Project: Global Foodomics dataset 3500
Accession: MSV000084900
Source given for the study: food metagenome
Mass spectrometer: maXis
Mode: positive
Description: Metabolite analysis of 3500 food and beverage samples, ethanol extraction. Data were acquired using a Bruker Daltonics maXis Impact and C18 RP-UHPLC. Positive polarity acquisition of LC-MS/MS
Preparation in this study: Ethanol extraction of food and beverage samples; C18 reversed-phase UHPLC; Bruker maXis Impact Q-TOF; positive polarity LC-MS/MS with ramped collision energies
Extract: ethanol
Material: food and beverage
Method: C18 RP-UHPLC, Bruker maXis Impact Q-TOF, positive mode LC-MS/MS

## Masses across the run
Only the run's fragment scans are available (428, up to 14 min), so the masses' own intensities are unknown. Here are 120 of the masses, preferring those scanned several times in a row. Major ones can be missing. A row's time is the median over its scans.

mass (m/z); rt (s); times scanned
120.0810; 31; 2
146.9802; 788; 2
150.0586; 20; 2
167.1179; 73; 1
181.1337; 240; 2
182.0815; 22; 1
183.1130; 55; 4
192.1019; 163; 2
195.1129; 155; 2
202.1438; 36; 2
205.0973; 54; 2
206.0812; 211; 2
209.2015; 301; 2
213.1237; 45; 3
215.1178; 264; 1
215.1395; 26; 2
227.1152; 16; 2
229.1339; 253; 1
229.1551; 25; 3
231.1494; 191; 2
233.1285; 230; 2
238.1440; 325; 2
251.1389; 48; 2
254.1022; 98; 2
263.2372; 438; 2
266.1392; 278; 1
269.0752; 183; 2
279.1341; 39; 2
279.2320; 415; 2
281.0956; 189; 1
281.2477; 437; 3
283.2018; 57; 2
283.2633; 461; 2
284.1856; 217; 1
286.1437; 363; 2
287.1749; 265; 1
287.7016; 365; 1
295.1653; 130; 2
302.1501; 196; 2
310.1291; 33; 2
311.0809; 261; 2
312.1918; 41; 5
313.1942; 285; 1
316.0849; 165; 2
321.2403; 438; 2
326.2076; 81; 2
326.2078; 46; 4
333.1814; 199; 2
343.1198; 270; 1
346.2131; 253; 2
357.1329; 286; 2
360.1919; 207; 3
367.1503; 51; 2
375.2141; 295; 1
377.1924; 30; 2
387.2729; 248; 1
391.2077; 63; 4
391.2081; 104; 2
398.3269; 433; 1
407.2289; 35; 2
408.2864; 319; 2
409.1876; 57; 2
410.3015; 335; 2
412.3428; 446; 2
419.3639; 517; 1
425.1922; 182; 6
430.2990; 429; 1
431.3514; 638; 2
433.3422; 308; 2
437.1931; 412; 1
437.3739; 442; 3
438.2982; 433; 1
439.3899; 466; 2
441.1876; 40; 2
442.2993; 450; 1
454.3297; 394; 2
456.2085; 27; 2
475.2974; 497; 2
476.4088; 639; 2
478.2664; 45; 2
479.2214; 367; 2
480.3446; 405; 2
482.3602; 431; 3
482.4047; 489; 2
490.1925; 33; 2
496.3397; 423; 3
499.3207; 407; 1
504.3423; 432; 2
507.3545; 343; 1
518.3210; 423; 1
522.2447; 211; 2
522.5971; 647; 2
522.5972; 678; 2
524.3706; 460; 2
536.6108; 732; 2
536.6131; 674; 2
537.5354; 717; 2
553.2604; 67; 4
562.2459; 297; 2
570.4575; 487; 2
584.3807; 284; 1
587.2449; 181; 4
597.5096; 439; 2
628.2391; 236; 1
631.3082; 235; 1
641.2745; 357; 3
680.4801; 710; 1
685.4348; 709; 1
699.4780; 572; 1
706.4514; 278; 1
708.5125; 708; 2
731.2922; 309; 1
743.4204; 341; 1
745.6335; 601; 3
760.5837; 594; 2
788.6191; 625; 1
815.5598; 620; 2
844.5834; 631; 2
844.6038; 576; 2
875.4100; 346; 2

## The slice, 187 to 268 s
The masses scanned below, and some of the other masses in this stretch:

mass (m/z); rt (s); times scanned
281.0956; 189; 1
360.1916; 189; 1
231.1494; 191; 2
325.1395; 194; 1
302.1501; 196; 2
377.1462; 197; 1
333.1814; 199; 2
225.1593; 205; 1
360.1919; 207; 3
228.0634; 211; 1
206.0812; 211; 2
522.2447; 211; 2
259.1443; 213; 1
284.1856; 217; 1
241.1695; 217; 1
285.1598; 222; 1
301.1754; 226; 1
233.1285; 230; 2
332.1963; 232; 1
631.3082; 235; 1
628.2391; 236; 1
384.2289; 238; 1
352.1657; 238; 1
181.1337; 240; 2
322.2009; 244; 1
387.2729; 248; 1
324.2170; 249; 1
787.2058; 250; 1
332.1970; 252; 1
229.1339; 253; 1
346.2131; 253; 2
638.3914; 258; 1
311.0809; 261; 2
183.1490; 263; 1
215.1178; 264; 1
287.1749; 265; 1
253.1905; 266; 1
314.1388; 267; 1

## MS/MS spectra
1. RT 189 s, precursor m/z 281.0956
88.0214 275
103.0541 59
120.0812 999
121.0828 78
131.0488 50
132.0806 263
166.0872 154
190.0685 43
[M+H]+ of C13H16N2O3S; probably 3-phenyl-2-(1,3-thiazolidine-4-carbonylamino)propanoic acid, O=C(O)C(Cc1ccccc1)NC(=O)C1CSCN1 or a near isomer. Estimated probability 0.72. Likely class: Carboxylic acids and derivatives.
Peak formulas, by exact mass:
  190.0685 = C11H12NS+ (loss of C2H5NO3)
  166.0872 = C9H12NO2+ (loss of C4H5NOS)
  132.0806 = C9H10N+ (loss of C4H7NO3S)
  131.0488 = C9H7O+ (loss of C4H10N2O2S)
  120.0812 = C8H10N+ (loss of C5H7NO3S)
  103.0541 = C8H7+ (loss of C5H10N2O3S)
  88.0214 = C3H6NS+ (loss of C10H11NO3)

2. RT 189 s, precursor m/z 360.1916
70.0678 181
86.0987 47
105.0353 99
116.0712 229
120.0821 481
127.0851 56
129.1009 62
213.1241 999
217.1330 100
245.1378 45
[M+H]+ of C19H25N3O4; probably Phe-Pro-Pro, NC(Cc1ccccc1)C(=O)N1CCCC1C(=O)N1CCCC1C(=O)O or a near isomer. Estimated probability 0.76.
Peak formulas, by exact mass:
  217.1330 = C13H17N2O+ (loss of C6H9NO3)
  213.1241 = C10H17N2O3+ (loss of C9H9NO)
  116.0712 = C5H10NO2+

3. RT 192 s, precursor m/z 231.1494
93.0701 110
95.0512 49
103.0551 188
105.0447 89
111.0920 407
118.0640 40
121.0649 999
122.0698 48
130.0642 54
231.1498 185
Ion formula C14H19N2O+; adduct and structure open. Estimated probability 0.99.
Peak formulas, by exact mass:
  231.1498 = C14H19N2O+ precursor
  121.0649 = C8H9O+ (loss of C6H10N2)
  111.0920 = C6H11N2+ (loss of C8H8O)
  105.0447 = C6H5N2+ (loss of C8H14O)
  103.0551 = C8H7+ (loss of C6H12N2O)
  93.0701 = C7H9+ (loss of C7H10N2O)

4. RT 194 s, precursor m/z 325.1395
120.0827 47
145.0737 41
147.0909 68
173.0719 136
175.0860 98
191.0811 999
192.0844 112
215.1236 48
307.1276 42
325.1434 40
[M+H]+ of C15H20N2O6, probably Quinoxalinedione + 2Methyl +, Cc1cc2[nH]c(=O)c(=O)n(CC(O)C(O)C(O)CO)c2cc1C. Estimated probability 0.78. Likely class: Diazanaphthalenes.
Ranked candidates for C15H20N2O6 [M+H]+:
  Quinoxalinedione + 2Methyl +, Cc1cc2[nH]c(=O)c(=O)n(CC(O)C(O)C(O)CO)c2cc1C 0.78
  Cc1cc2[nH]c(=O)c(=O)[nH]c2c(CC(O)C(O)C(O)CO)c1C 0.05
  something else 0.17
Peak formulas, by exact mass:
  325.1434 = C15H21N2O6+ precursor
  191.0811 = C10H11N2O2+ from *n1c(=O)c(=O)[nH]c2cc(C)c(C)cc21
  175.0860 = C10H11N2O+ (loss of C5H10O5)
  173.0719 = C10H9N2O+ (loss of C5H12O5)
  147.0909 = C9H11N2+ (loss of C6H10O6)

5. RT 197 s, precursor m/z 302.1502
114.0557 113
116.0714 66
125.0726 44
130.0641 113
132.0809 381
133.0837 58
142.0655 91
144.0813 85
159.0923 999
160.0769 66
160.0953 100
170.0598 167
Formula C16H19N3O3, ion [M+H]+. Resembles trp-pro (NC(Cc1c[nH]c2ccccc12)C(=O)N1CCCC1C(=O)O) but not peak for peak; possibly an isomer.
Peak formulas, by exact mass:
  170.0598 = C11H8NO+ (loss of C5H12N2O2)
  159.0923 = C10H11N2+ (loss of C6H9NO3)
  144.0813 = C10H10N+ (loss of C6H10N2O3)
  132.0809 = C9H10N+ (loss of C7H10N2O3)

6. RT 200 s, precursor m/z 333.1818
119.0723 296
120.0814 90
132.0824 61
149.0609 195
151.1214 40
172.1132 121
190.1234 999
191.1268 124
C18H25N2O4+; most likely C18H24N2O4 as [M+H]+. No structure assigned. Estimated probability 0.95. Likely class: Carboxylic acids and derivatives.
Peak formulas, by exact mass:
  190.1234 = C12H16NO+ (loss of C6H9NO3)
  172.1132 = C12H14N+ (loss of C6H11NO4)
  120.0814 = C8H10N+
  119.0723 = C8H9N+•

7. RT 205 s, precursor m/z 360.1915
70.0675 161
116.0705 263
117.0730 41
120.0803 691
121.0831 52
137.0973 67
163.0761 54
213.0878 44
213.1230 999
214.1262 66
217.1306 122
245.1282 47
[M+H]+ of C19H25N3O4; probably Phe-Pro-Pro, NC(Cc1ccccc1)C(=O)N1CCCC1C(=O)N1CCCC1C(=O)O or a near isomer. Estimated probability 0.72.
Peak formulas, by exact mass:
  245.1282 = C14H17N2O2+ (loss of C5H9NO2)
  213.1230 = C10H17N2O3+ (loss of C9H9NO)
  213.0878 = C9H13N2O4+ (loss of C10H13N)
  163.0761 = C10H11O2+ (loss of C9H15N3O2)
  120.0803 = C8H10N+
  116.0705 = C5H10NO2+

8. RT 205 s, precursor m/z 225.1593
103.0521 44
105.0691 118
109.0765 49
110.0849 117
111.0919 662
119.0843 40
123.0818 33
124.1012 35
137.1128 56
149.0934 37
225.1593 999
Tentative composition C12H21N2O2+. This scan alone may not settle the call. Estimated probability 0.56.
Ranked candidates for C12H20N2O2 [M+H]+:
  8-(1-methylimidazol-2-yl)octanoic acid, Cn1ccnc1CCCCCCCC(=O)O 0.27
  something else 0.73
Peak formulas, by exact mass:
  225.1593 = C12H21N2O2+ precursor
  111.0919 = C6H11N2+ (loss of C6H10O2)
  109.0765 = C6H9N2+ (loss of C6H12O2)
  105.0691 = C8H9+ (loss of C4H12N2O2)

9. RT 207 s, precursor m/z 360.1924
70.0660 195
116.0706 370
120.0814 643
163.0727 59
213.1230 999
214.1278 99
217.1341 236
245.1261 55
[M+H]+ of C19H25N3O4; probably Phe-Pro-Pro, NC(Cc1ccccc1)C(=O)N1CCCC1C(=O)N1CCCC1C(=O)O or a near isomer. Estimated probability 0.73.
Peak formulas, by exact mass:
  217.1341 = C13H17N2O+ (loss of C6H9NO3)
  213.1230 = C10H17N2O3+ (loss of C9H9NO)
  120.0814 = C8H10N+
  116.0706 = C5H10NO2+
  70.0660 = C4H8N+

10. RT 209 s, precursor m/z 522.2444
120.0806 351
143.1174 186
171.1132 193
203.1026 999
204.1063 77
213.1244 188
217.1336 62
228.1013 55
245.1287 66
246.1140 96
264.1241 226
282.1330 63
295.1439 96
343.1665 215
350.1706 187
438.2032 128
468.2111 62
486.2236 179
C25H36N3O9+; most likely C25H35N3O9 as [M+H]+. No structure assigned. This scan alone may not settle the call. Estimated probability 0.85.
Ranked candidates for C25H35N3O9 [M+H]+:
  O=C(CNC(Cc1ccccc1)C(=O)N1CCCC1C(=O)N1CCCC1C(=O)O)C(O)C(O)C(O)CO (in silico) 0.12
  O=C(O)C1CCCN1C(=O)C1CCCN1C(=O)C(Cc1ccccc1)NCC1(O)OC(CO)C(O)C1O (in silico) 0.03
  something else 0.85
Peak formulas, by exact mass:
  486.2236 = C25H32N3O7+ (loss of 2 H2O)
  438.2032 = C24H28N3O5+
  350.1706 = C17H24N3O5+ (loss of C8H12O4)
  343.1665 = C19H23N2O4+ (loss of C6H13NO5)
  295.1439 = C18H19N2O2+
  282.1330 = C14H20NO5+
  264.1241 = C14H18NO4+
  245.1287 = C14H17N2O2+
  228.1013 = C14H14NO2+
  217.1336 = C13H17N2O+
  213.1244 = C10H17N2O3+
  203.1026 = C8H15N2O4+
  171.1132 = C8H15N2O2+
  143.1174 = C7H15N2O+
  120.0806 = C8H10N+

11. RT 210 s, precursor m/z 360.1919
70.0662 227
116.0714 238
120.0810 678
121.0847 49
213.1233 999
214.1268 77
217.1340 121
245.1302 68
[M+H]+ of C19H25N3O4; probably Phe-Pro-Pro, NC(Cc1ccccc1)C(=O)N1CCCC1C(=O)N1CCCC1C(=O)O or a near isomer. Estimated probability 0.73.
Peak formulas, by exact mass:
  217.1340 = C13H17N2O+ (loss of C6H9NO3)
  213.1233 = C10H17N2O3+ (loss of C9H9NO)
  120.0810 = C8H10N+
  116.0714 = C5H10NO2+

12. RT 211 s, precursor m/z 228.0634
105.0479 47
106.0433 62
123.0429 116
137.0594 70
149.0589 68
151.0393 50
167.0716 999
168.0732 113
[M+Na]+ of C11H11NO3, probably Indolelactic acid, O=C(O)C(O)Cc1c[nH]c2ccccc12. This ion alone may not settle the call. Estimated probability 0.84.
Peak formulas, by exact mass:
  167.0716 = C10H10NNa+•
  151.0393 = C8H7O3+ (loss of C3H4NNa)
  149.0589 = C9H9O2+ (loss of C2H2NNaO)
  137.0594 = C8H9O2+ (loss of C3H2NNaO)

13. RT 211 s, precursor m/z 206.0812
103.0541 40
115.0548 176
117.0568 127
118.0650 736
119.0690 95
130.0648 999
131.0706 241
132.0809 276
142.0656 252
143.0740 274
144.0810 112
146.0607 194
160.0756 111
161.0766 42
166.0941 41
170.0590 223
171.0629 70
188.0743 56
Appears at about the same time as scan 12, and the two masses fit one molecule, C11H11NO3, as [M+Na]+ there and [M+H]+ here. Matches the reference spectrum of Indolelactic acid. Formula C11H11NO3, ion [M+H]+, structure O=C(O)C(O)Cc1c[nH]c2ccccc12.
Peak formulas, by exact mass:
  160.0756 = C10H10NO+ (loss of CH2O2)
  146.0607 = C9H8NO+ (loss of C2H4O2)
  144.0810 = C10H10N+ (loss of CH2O3)
  143.0740 = C10H9N+•
  142.0656 = C10H8N+ (loss of CH2O2 + H2O)
  132.0809 = C9H10N+ from *Cc1c[nH]c2ccccc12
  130.0648 = C9H8N+ indolylmethyl (quinolinium)
  118.0650 = C8H8N+ from *c1c[nH]c2ccccc12
  117.0568 = C8H7N+•
  115.0548 = C9H7+ (loss of C2H5NO3)
  103.0541 = C8H7+ (loss of C3H5NO3)

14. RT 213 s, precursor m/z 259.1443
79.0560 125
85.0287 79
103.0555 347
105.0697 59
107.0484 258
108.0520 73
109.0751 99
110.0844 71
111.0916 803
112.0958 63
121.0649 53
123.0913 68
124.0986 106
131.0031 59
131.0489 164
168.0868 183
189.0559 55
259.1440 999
C15H19N2O2+; most likely C15H18N2O2 as [M+H]+. No structure assigned. This scan alone may not settle the call. Estimated probability 0.91.
Ranked candidates for C15H18N2O2 [M+H]+:
  CCCC1NC(C(=O)O)Cc2c1[nH]c1ccccc21 0.26
  CCC1(C)NC(C(=O)O)Cc2c1[nH]c1ccccc21 0.08
  CC(C)C1NC(C(=O)O)Cc2c1[nH]c1ccccc21 0.05
  something else 0.61
Peak formulas, by exact mass:
  259.1440 = C15H19N2O2+ precursor
  131.0489 = C9H7O+ (loss of C6H12N2O)
  123.0913 = C7H11N2+ (loss of C8H8O2)
  121.0649 = C8H9O+ (loss of C7H10N2O)
  111.0916 = C6H11N2+ (loss of C9H8O2)
  107.0484 = C7H7O+ (loss of C8H12N2O)
  105.0697 = C8H9+ (loss of C7H10N2O2)
  85.0287 = C4H5O2+ (loss of C11H14N2)

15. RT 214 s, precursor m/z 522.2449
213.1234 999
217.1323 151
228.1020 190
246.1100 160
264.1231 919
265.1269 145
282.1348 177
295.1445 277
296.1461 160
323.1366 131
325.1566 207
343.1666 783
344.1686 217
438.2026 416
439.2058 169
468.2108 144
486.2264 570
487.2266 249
C25H36N3O9+; most likely C25H35N3O9 as [M+H]+. No structure assigned. Estimated probability 0.91. Likely class: Carboxylic acids and derivatives.
Ranked candidates for C25H35N3O9 [M+H]+:
  O=C(CNC(Cc1ccccc1)C(=O)N1CCCC1C(=O)N1CCCC1C(=O)O)C(O)C(O)C(O)CO (in silico) 0.14
  O=C(O)C1CCCN1C(=O)C1CCCN1C(=O)C(Cc1ccccc1)NCC1(O)OC(CO)C(O)C1O (in silico) 0.04
  something else 0.82
Peak formulas, by exact mass:
  468.2108 = C22H32N2O9+•
  438.2026 = C24H28N3O5+
  343.1666 = C19H23N2O4+ (loss of C6H13NO5)
  325.1566 = C22H19N3+•
  323.1366 = C16H21NO6+•
  296.1461 = C10H22N3O7+
  295.1445 = C18H19N2O2+
  282.1348 = C14H20NO5+
  264.1231 = C14H18NO4+
  228.1020 = C14H14NO2+
  213.1234 = C10H17N2O3+

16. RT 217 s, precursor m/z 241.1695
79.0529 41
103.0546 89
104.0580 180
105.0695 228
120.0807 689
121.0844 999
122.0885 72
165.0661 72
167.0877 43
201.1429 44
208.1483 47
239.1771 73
Tentative composition C16H21N2+. Much of the strong signal is not assigned to this ion.

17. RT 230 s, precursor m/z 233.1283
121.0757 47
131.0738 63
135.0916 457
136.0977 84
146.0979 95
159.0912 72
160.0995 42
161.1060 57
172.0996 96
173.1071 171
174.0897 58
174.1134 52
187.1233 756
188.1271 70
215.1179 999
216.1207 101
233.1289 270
C13H17N2O2+; most likely C13H16N2O2 as [M+H]+. No structure assigned. Estimated probability 0.96.
Ranked candidates for C13H16N2O2 [M+H]+:
  Cc1nc(C)c(Cc2ccc(CO)o2)nc1C (in silico) 0.12
  1-(furan-2-yl)-2-(3,5,6-trimethylpyrazin-2-yl)ethanol, Cc1nc(C)c(CC(O)c2ccco2)nc1C 0.04
  something else 0.84
Peak formulas, by exact mass:
  233.1289 = C13H17N2O2+ precursor
  215.1179 = C13H15N2O+ (loss of H2O)
  187.1233 = C12H15N2+ (loss of CH2O2)
  173.1071 = C11H13N2+ (loss of C2H4O2)
  159.0912 = C10H11N2+ (loss of C3H6O2)
  135.0916 = C8H11N2+ (loss of C5H6O2)
  121.0757 = C7H9N2+ (loss of C6H8O2)

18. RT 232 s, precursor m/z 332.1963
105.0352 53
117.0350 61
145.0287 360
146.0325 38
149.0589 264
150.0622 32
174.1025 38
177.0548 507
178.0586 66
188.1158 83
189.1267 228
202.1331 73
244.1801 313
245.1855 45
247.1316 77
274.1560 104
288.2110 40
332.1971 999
By mass alone: 174.1025 C10H12N3+. Ranked ion formulas (unconfirmed): C18H26N3O3+, score 0.12. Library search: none.

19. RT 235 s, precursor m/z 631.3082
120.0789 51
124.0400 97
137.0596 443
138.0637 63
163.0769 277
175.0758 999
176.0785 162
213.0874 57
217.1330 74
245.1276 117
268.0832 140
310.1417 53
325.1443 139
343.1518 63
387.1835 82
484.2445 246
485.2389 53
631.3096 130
C30H43N6O9+; most likely C30H42N6O9 as [M+H]+. No structure assigned. This scan alone may not settle the call. Estimated probability 0.80.
Ranked candidates for C30H42N6O9 [M+H]+:
  CC(C)C(NC(=O)C(CC(=O)O)NC(=O)C1CCCN1C(=O)C1CCCN1C(=O)C(N)Cc1ccccc1)C(=O)NCC(=O)O (in silico) 0.16
  something else 0.84
Peak formulas, by exact mass:
  631.3096 = C30H43N6O9+ precursor
  485.2389 = C25H33N4O6+ (loss of C5H10N2O3)
  484.2445 = C26H34N3O6+ (loss of C4H9N3O3)
  387.1835 = C11H27N6O9+
  268.0832 = C13H10N5O2+
  217.1330 = C13H17N2O+
  213.0874 = C9H13N2O4+
  175.0758 = C11H11O2+
  137.0596 = C8H9O2+
  124.0400 = C6H6NO2+

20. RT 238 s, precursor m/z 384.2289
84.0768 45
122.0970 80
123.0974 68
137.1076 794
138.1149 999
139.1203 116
Ranked ion formulas (unconfirmed): C22H30N3O3+, score 0.62. Top candidate: [M+H]+ of C22H29N3O3. If C22H30N3O3+: peaks explained: 137.1076 C8H13N2+, 122.0970 C8H12N+. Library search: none.

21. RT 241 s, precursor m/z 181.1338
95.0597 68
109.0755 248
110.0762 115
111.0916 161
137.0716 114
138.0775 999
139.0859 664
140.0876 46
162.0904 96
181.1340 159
C10H17N2O+; most likely C10H16N2O as [M+H]+. No structure assigned. This scan alone may not settle the call. Estimated probability 0.89.
Peak formulas, by exact mass:
  181.1340 = C10H17N2O+ precursor
  139.0859 = C7H11N2O+ (loss of C3H6)
  137.0716 = C7H9N2O+ (loss of C3H8)
  111.0916 = C6H11N2+ (loss of C4H6O)
  109.0755 = C6H9N2+ (loss of C4H8O)
  95.0597 = C5H7N2+ (loss of C5H10O)

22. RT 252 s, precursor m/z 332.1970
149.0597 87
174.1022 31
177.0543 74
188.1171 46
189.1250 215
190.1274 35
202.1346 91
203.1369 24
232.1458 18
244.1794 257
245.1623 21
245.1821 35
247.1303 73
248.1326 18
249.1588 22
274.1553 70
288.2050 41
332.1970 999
Ion formula C18H26N3O3+; adduct and structure open. This scan alone may not settle the call.

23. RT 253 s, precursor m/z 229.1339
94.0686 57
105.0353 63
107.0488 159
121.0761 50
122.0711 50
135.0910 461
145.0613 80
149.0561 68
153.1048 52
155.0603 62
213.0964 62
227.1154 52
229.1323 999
Tentative composition C14H17N2O+. The call may need more than this one scan. Estimated probability 0.84.
Ranked candidates for C14H16N2O [M+H]+:
  Bacillipyrazine A, Cc1nc(C)c(Cc2ccc(O)cc2)nc1C 0.46
  something else 0.54
Peak formulas, by exact mass:
  229.1323 = C14H17N2O+ precursor
  155.0603 = C10H7N2+ (loss of C4H10O)
  135.0910 = C8H11N2+ (loss of C6H6O)
  121.0761 = C7H9N2+ (loss of C7H8O)
  107.0488 = C7H7O+ (loss of C7H10N2)

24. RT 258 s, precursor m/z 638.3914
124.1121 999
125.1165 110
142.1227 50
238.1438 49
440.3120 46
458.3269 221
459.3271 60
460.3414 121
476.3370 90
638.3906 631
Precursor loses C6H12O6 to 458.3269. By mass alone: 142.1227 C8H16NO+, 124.1121 C8H14N+. No confident formula. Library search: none.

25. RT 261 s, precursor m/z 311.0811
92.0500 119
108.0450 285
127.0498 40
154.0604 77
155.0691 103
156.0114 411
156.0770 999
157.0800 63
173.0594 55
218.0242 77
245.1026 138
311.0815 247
[M+H]+ of C12H14N4O4S, probably Sulfadimethoxine, COc1cc(NS(=O)(=O)c2ccc(N)cc2)nc(OC)n1. Estimated probability 0.79.
Ranked candidates for C12H14N4O4S [M+H]+:
  Sulfadimethoxine, COc1cc(NS(=O)(=O)c2ccc(N)cc2)nc(OC)n1 0.79
  sulphamoprine, COc1cc(OC)nc(NS(=O)(=O)c2ccc(N)cc2)n1 0.09
  Sulfadoxine, COc1ncnc(NS(=O)(=O)c2ccc(N)cc2)c1OC 0.05
  something else 0.07
Peak formulas, by exact mass:
  311.0815 = C12H15N4O4S+ precursor
  245.1026 = C12H13N4O2+ (loss of H2O2S)
  156.0770 = C6H10N3O2+ from *Nc1cc(OC)nc(OC)n1
  156.0114 = C6H6NO2S+ from *S(=O)(=O)c1ccc(N)cc1
  155.0691 = C6H9N3O2+•
  154.0604 = C6H8N3O2+ from *Nc1cc(OC)nc(OC)n1
  127.0498 = C5H7N2O2+ (loss of C7H8N2O2S)
  108.0450 = C6H6NO+
  92.0500 = C6H6N+ from *c1ccc(N)cc1

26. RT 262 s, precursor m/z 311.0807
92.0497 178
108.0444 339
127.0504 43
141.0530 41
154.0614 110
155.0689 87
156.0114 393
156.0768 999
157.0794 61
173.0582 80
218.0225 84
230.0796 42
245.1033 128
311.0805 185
[M+H]+ of C12H14N4O4S, probably Sulfadimethoxine, COc1cc(NS(=O)(=O)c2ccc(N)cc2)nc(OC)n1. Estimated probability 0.79.
Ranked candidates for C12H14N4O4S [M+H]+:
  Sulfadimethoxine, COc1cc(NS(=O)(=O)c2ccc(N)cc2)nc(OC)n1 0.79
  sulphamoprine, COc1cc(OC)nc(NS(=O)(=O)c2ccc(N)cc2)n1 0.09
  Sulfadoxine, COc1ncnc(NS(=O)(=O)c2ccc(N)cc2)c1OC 0.05
  something else 0.07
Peak formulas, by exact mass:
  311.0805 = C12H15N4O4S+ precursor
  245.1033 = C12H13N4O2+ (loss of H2O2S)
  218.0225 = C6H8N3O4S+ from *S(=O)(=O)Nc1cc(OC)nc(OC)n1
  156.0768 = C6H10N3O2+ from *Nc1cc(OC)nc(OC)n1
  156.0114 = C6H6NO2S+ from *S(=O)(=O)c1ccc(N)cc1
  154.0614 = C6H8N3O2+ from *Nc1cc(OC)nc(OC)n1
  127.0504 = C5H7N2O2+ (loss of C7H8N2O2S)
  108.0444 = C6H6NO+
  92.0497 = C6H6N+ from *c1ccc(N)cc1

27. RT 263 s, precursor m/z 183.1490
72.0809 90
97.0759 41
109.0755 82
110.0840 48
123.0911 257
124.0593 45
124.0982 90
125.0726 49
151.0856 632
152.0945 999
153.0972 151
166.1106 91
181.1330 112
Tentative composition C10H19N2O+.

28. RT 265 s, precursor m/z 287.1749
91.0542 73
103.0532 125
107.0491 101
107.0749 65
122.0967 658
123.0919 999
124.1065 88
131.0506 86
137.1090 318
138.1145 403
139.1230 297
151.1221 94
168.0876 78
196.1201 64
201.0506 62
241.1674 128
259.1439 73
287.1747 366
C17H23N2O2+; most likely C17H22N2O2 as [M+H]+. No structure assigned. Estimated probability 0.83.
Peak formulas, by exact mass:
  287.1747 = C17H23N2O2+ precursor
  259.1439 = C15H19N2O2+ (loss of C2H4)
  139.1230 = C8H15N2+ (loss of C9H8O2)
  123.0919 = C7H11N2+ (loss of C10H12O2)
  122.0967 = C8H12N+ (loss of C9H11NO2)
  107.0491 = C7H7O+ (loss of C10H16N2O)
  91.0542 = C7H7+ (loss of C10H16N2O2)

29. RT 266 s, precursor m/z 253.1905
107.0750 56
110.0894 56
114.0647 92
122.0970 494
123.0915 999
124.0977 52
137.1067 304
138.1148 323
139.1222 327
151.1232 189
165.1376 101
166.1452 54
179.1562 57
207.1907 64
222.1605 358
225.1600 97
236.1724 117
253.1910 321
Tentative composition C14H25N2O2+. This scan alone may not settle the call. Estimated probability 0.71.
Peak formulas, by exact mass:
  253.1910 = C14H25N2O2+ precursor
  225.1600 = C12H21N2O2+ (loss of C2H4)
  151.1232 = C9H15N2+ (loss of C5H10O2)
  139.1222 = C8H15N2+ (loss of C6H10O2)
  137.1067 = C8H13N2+ (loss of C6H12O2)
  123.0915 = C7H11N2+ (loss of C7H14O2)
  122.0970 = C8H12N+ (loss of C6H13NO2)

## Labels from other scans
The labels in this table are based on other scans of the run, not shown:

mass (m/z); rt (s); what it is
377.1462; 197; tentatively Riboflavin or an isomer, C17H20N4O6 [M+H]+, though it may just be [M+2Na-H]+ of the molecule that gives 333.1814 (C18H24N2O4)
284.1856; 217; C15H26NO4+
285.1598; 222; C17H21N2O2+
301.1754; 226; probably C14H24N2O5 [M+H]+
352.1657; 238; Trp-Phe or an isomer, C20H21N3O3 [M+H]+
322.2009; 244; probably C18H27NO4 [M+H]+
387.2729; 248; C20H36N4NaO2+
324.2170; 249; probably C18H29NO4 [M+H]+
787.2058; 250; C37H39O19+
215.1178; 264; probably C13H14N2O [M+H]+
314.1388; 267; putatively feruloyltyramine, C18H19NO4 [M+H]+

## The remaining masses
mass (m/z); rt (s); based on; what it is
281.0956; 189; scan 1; likely 3-phenyl-2-(1,3-thiazolidine-4-carbonylamino)propanoic acid or an isomer, C13H16N2O3S [M+H]+
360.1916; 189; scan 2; likely Phe-Pro-Pro or an isomer, C19H25N3O4 [M+H]+
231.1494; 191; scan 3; C14H19N2O+
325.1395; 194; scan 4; likely Quinoxalinedione + 2Methyl +, C15H20N2O6 [M+H]+
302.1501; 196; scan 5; tentatively trp-pro or an isomer, C16H19N3O3 [M+H]+
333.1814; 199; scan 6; probably C18H24N2O4 [M+H]+
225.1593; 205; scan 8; tentatively C12H21N2O2+
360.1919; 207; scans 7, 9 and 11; likely Phe-Pro-Pro or an isomer, C19H25N3O4 [M+H]+
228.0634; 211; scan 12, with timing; probably [M+Na]+ of the molecule that gives 206.0812 (putatively Indolelactic acid)
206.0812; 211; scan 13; putatively Indolelactic acid, C11H11NO3 [M+H]+
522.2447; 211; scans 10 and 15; probably C25H35N3O9 [M+H]+
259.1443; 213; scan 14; probably C15H18N2O2 [M+H]+
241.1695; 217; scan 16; tentatively C16H21N2+ (the spectrum may be mixed)
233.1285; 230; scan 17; probably C13H16N2O2 [M+H]+
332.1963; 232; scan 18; unknown
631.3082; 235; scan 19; probably C30H42N6O9 [M+H]+
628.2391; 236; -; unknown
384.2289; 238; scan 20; unknown
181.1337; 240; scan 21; probably C10H16N2O [M+H]+
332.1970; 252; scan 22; probably C18H26N3O3+
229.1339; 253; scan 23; tentatively C14H17N2O+
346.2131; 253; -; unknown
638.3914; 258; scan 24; unknown
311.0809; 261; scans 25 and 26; likely Sulfadimethoxine, C12H14N4O4S [M+H]+, often an added standard
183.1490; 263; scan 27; tentatively C10H19N2O+
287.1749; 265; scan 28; probably C17H22N2O2 [M+H]+
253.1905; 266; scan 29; tentatively C14H25N2O2+

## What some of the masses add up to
- At 211 s, 2 masses probably come from one molecule, putatively Indolelactic acid (C11H11NO3): 206.0812 [M+H]+ and 228.0634 [M+Na]+.